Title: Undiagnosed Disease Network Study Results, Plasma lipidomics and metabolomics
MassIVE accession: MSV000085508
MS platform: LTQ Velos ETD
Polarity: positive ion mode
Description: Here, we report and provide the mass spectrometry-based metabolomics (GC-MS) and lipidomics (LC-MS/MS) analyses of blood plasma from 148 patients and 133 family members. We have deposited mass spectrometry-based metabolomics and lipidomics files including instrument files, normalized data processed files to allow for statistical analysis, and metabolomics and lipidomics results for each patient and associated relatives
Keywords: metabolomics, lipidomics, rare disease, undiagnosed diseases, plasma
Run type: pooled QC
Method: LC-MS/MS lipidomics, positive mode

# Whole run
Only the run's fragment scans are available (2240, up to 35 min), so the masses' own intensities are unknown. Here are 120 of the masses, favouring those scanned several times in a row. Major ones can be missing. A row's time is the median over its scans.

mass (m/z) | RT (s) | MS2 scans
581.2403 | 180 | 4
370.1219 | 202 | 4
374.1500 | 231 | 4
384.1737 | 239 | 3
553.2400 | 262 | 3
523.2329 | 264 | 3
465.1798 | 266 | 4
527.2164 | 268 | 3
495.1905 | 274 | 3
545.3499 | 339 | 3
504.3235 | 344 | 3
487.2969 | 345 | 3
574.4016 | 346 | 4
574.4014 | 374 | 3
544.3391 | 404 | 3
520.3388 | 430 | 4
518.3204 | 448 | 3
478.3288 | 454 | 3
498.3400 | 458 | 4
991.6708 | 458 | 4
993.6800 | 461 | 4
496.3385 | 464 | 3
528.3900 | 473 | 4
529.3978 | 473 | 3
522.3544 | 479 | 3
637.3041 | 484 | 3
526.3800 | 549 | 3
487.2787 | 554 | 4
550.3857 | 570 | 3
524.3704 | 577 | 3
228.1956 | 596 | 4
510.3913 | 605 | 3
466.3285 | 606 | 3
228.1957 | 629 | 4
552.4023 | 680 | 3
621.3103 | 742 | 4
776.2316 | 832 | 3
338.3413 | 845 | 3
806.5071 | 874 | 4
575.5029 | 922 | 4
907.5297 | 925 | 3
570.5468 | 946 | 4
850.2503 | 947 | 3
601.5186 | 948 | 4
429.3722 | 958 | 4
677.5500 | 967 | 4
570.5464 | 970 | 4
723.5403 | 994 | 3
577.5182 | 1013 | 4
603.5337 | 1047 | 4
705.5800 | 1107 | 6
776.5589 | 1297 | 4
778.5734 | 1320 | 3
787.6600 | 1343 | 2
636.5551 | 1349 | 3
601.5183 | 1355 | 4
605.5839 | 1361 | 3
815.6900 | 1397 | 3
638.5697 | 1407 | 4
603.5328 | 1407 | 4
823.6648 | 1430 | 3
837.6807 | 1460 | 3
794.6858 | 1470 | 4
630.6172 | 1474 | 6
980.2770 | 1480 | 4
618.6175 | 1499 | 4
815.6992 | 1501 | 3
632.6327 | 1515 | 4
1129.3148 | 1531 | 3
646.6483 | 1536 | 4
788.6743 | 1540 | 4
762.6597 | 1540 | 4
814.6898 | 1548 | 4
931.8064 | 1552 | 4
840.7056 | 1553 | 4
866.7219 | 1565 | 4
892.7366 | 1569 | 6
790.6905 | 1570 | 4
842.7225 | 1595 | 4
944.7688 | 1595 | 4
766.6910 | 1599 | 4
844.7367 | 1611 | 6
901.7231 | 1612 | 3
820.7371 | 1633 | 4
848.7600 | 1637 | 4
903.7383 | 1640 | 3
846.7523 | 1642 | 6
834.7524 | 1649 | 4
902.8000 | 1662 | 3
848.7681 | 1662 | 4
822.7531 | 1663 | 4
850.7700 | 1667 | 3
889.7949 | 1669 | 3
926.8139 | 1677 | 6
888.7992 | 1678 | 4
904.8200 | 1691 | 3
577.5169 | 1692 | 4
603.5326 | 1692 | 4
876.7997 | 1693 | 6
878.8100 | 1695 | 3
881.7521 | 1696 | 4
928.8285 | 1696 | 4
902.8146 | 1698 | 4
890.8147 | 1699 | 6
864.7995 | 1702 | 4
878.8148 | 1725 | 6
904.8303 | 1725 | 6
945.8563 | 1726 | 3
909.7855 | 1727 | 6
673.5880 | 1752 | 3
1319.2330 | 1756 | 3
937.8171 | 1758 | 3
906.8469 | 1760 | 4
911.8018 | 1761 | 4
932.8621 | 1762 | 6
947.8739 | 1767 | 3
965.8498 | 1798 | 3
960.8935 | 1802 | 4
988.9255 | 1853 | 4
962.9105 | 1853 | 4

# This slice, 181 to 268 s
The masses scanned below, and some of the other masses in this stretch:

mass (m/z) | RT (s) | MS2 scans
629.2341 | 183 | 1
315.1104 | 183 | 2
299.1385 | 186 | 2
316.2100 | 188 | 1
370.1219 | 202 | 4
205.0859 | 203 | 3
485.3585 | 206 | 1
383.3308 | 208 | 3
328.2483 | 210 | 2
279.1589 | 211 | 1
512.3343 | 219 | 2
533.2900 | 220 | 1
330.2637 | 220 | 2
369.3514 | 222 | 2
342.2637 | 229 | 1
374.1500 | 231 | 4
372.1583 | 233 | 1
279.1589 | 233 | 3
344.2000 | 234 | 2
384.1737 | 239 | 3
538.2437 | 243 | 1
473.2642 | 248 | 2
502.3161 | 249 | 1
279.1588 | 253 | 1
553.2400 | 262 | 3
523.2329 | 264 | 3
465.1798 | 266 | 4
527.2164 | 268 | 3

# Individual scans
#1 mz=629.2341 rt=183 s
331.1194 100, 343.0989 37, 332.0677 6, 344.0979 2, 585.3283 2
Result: No confident match or formula.

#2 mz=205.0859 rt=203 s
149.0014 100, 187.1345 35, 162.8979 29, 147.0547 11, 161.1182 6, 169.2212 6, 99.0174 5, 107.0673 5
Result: Tentative composition C12H13O3+. A better scan would help confirm this. Much of the strong signal is not assigned to this ion.

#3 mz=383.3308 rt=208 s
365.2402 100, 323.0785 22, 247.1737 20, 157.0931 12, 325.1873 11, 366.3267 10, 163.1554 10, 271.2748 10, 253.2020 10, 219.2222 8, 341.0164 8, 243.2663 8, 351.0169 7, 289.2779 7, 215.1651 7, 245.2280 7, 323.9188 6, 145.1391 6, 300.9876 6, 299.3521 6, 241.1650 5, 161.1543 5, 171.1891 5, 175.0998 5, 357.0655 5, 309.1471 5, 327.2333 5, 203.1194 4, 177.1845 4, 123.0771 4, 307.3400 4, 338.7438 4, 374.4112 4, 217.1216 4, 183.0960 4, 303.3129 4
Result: Tentative composition C27H43O+. A better scan would help confirm this. Much of the strong signal is not assigned to this ion.

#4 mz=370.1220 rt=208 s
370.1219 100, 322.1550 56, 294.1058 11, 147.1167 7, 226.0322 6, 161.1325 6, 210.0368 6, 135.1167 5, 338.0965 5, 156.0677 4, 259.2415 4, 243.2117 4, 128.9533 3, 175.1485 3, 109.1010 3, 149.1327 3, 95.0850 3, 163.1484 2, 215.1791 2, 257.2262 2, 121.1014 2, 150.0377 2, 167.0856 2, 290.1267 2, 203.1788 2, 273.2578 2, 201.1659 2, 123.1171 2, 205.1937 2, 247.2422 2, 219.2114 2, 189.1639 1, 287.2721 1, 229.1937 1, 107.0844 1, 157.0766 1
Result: Ranked ion formulas (unconfirmed): C16H21FN3O4S+, score 0.84; C19H20N3O3S+, score 0.16. If right, neutral C16H20FN3O4S, [M+H]+. If C16H21FN3O4S+: assigned ions: 338.0965 C15H17FN3O3S+, 322.1550 C16H21FN3O3+, 294.1058 C14H17FN3OS+, 210.0368 C13H8NS+, 147.1167 C11H15+, 135.1167 C10H15+, 109.1010 C8H13+, 95.0850 C7H11+.

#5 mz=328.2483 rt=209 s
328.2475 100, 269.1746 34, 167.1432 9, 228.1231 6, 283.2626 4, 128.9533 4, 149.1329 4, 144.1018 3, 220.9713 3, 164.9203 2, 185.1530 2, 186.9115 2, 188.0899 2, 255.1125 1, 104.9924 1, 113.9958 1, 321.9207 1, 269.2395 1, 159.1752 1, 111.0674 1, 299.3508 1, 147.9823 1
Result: Tentative composition C18H34NO4+. A better scan would help confirm this. Confidence 0.71.
Peak assignments:
144.1018 = C7H14NO2+
149.1329 = C11H17+
167.1432 = C11H19O+
185.1530 = C11H21O2+
228.1231 = C11H18NO4+
269.1746 = C15H25O4+ (loss of C3H9N)
328.2475 = C18H34NO4+ (precursor)

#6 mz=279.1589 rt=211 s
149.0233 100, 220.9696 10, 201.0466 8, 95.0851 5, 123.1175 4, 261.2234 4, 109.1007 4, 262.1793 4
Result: C16H23O4+; most likely C16H22O4 as [M+H]+. No structure assigned. Confidence 0.95. Likely class: Benzene and substituted derivatives.
Peak assignments:
95.0851 = C7H11+
123.1175 = C9H15+
149.0233 = C8H5O3+

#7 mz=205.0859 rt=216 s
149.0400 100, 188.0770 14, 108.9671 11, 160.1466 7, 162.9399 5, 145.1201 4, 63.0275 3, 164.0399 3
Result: Tentative composition C12H13O3+. A better scan would help confirm this.

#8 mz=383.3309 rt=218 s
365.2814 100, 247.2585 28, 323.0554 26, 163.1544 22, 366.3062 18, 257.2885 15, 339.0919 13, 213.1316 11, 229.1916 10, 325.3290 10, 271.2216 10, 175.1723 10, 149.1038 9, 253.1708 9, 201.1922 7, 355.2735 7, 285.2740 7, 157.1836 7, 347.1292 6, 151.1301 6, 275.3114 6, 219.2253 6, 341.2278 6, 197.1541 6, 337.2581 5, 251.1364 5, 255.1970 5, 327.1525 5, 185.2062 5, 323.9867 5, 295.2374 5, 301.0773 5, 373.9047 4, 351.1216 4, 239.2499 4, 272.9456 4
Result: Tentative composition C27H43O+. A better scan would help confirm this. Much of the strong signal is not assigned to this ion.

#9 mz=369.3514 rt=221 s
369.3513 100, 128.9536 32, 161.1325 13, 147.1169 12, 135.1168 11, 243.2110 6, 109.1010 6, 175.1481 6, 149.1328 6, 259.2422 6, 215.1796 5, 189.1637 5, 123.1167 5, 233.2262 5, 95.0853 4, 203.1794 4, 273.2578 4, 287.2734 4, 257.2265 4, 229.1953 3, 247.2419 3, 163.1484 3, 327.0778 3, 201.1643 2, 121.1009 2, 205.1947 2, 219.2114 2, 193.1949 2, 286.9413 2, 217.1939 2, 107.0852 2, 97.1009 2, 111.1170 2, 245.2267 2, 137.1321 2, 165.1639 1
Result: [M+H-H2O]+ of C27H46O; best candidate, uncertain: Cholesterol, CC(C)CCCC(C)C1CCC2C3CC=C4CC(O)CCC4(C)C3CCC12C. Confidence 0.60. Likely class: Steroids and steroid derivatives.
Peak assignments:
95.0853 = C7H11+
97.1009 = C7H13+
107.0852 = C8H11+
109.1010 = C8H13+
111.1170 = C8H15+
121.1009 = C9H13+
123.1167 = C9H15+
135.1168 = C10H15+
137.1321 = C10H17+
147.1169 = C11H15+
149.1328 = C11H17+
161.1325 = C12H17+
163.1484 = C12H19+
165.1639 = C12H21+
175.1481 = C13H19+
189.1637 = C14H21+
193.1949 = C14H25+
201.1643 = C15H21+
203.1794 = C15H23+
205.1947 = C15H25+
215.1796 = C16H23+
219.2114 = C16H27+
229.1953 = C17H25+
233.2262 = C17H29+
243.2110 = C18H27+
245.2267 = C18H29+
247.2419 = C18H31+
257.2265 = C19H29+
259.2422 = C19H31+
273.2578 = C20H33+ (loss of C7H12)
287.2734 = C21H35+ (loss of C6H10)
369.3513 = C27H45+ (precursor)
Candidates for C27H46O [M+H-H2O]+, with the chance of each:
60% Cholesterol, CC(C)CCCC(C)C1CCC2C3CC=C4CC(O)CCC4(C)C3CCC12C
40% other

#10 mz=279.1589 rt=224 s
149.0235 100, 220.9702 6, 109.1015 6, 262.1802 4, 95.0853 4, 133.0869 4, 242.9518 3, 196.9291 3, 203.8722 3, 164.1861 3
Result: C16H23O4+; most likely C16H22O4 as [M+H]+. No structure assigned. Confidence 0.95. Likely class: Benzene and substituted derivatives.
Peak assignments:
95.0853 = C7H11+
109.1015 = C8H13+
149.0235 = C8H5O3+

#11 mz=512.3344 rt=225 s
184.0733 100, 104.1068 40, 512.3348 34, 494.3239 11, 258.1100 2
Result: Tentatively the lipid LPC 16:0;O (C24H50NO8P, [M+H]+). Confidence 0.99.
Peak assignments:
104.1068 = C5H14NO+
184.0733 = C5H15NO4P+
494.3239 = C24H49NO7P+ (loss of H2O)
512.3348 = C24H51NO8P+ (precursor)

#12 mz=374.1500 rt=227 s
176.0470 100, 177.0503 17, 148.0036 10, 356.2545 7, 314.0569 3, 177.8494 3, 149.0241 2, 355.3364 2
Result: Tentative composition C19H21FN3O4+. A better scan would help confirm this. Confidence 0.74.
Peak assignments:
176.0470 = C5H7FN3O3+

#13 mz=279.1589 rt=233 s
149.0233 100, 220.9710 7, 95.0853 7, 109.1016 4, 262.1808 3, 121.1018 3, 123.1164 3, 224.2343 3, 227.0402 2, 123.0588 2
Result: C16H23O4+; most likely C16H22O4 as [M+H]+. No structure assigned. Confidence 0.95. Likely class: Benzene and substituted derivatives.
Peak assignments:
95.0853 = C7H11+
149.0233 = C8H5O3+

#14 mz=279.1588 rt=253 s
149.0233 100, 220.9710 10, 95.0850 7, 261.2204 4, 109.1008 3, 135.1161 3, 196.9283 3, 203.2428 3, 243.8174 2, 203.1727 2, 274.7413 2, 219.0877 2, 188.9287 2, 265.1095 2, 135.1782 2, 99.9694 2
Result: C16H23O4+; most likely C16H22O4 as [M+H]+. No structure assigned. Confidence 0.93. Likely class: Benzene and substituted derivatives.
Peak assignments:
95.0850 = C7H11+
149.0233 = C8H5O3+

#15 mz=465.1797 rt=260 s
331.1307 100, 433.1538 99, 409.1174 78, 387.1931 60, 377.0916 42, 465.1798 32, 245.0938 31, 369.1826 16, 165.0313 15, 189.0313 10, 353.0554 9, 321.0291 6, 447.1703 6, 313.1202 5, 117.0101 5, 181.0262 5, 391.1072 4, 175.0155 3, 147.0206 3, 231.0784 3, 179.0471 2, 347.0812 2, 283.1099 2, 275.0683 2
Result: Ranked ion formulas (unconfirmed): C20H35O8P2+, score 0.63. If right, neutral C20H34O8P2, [M+H]+. If C20H35O8P2+: fragment formulas: 447.1703 C20H33O7P2+, 433.1538 C19H31O7P2+, 409.1174 C16H27O8P2+, 391.1072 C16H25O7P2+, 377.0916 C15H23O7P2+, 369.1826 C19H30O5P+, 353.0554 C12H19O8P2+, 321.0291 C11H15O7P2+, 313.1202 C15H22O5P+, 245.0938 C11H18O4P+, 189.0313 C7H10O4P+, 181.0262 C5H10O5P+, 165.0313 C5H10O4P+. Neutral losses: CH4O to 433.1538, C4H8 to 409.1174.

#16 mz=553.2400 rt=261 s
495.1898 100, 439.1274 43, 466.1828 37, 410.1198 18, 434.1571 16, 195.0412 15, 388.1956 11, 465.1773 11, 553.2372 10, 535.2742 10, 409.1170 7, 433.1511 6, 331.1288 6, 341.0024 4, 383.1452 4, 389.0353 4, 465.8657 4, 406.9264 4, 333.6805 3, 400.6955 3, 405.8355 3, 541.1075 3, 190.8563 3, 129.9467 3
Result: Tentative composition C29H38NaO9+. A better scan would help confirm this. Much of the strong signal is not assigned to this ion.

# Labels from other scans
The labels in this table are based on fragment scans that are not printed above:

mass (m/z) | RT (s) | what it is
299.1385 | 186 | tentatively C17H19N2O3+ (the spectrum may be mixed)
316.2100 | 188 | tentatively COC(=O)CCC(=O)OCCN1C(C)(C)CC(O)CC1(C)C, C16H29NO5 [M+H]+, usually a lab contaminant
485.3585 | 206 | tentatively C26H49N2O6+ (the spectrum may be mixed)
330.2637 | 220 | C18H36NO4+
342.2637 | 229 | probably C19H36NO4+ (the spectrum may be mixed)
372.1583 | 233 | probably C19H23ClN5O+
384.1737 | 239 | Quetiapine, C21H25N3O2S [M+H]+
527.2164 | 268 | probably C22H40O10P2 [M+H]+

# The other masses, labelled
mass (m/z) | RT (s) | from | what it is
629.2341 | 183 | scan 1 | no label
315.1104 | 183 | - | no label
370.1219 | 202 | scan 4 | no label
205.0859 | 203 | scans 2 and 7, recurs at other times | tentatively C12H13O3+ (the spectrum may be mixed) (perhaps background, or a peak's tail)
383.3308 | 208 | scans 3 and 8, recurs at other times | tentatively C27H43O+ (the spectrum may be mixed) (perhaps background, or a peak's tail)
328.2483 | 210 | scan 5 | tentatively C18H34NO4+
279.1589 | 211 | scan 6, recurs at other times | probably C16H22O4 [M+H]+ (perhaps background, or a peak's tail)
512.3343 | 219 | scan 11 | tentatively LPC 16:0;O, C24H50NO8P [M+H]+
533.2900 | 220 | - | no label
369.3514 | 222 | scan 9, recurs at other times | tentatively Cholesterol, C27H46O [M+H-H2O]+ (perhaps background, or a peak's tail)
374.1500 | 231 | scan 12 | tentatively C19H21FN3O4+
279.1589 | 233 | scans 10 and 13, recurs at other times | probably C16H22O4 [M+H]+ (perhaps background, or a peak's tail)
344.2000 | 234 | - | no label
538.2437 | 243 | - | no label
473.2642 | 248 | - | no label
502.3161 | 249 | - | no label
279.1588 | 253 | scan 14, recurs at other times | probably C16H22O4 [M+H]+ (perhaps background, or a peak's tail)
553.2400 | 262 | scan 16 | tentatively C29H38NaO9+ (the spectrum may be mixed)
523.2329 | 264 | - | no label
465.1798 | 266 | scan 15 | no label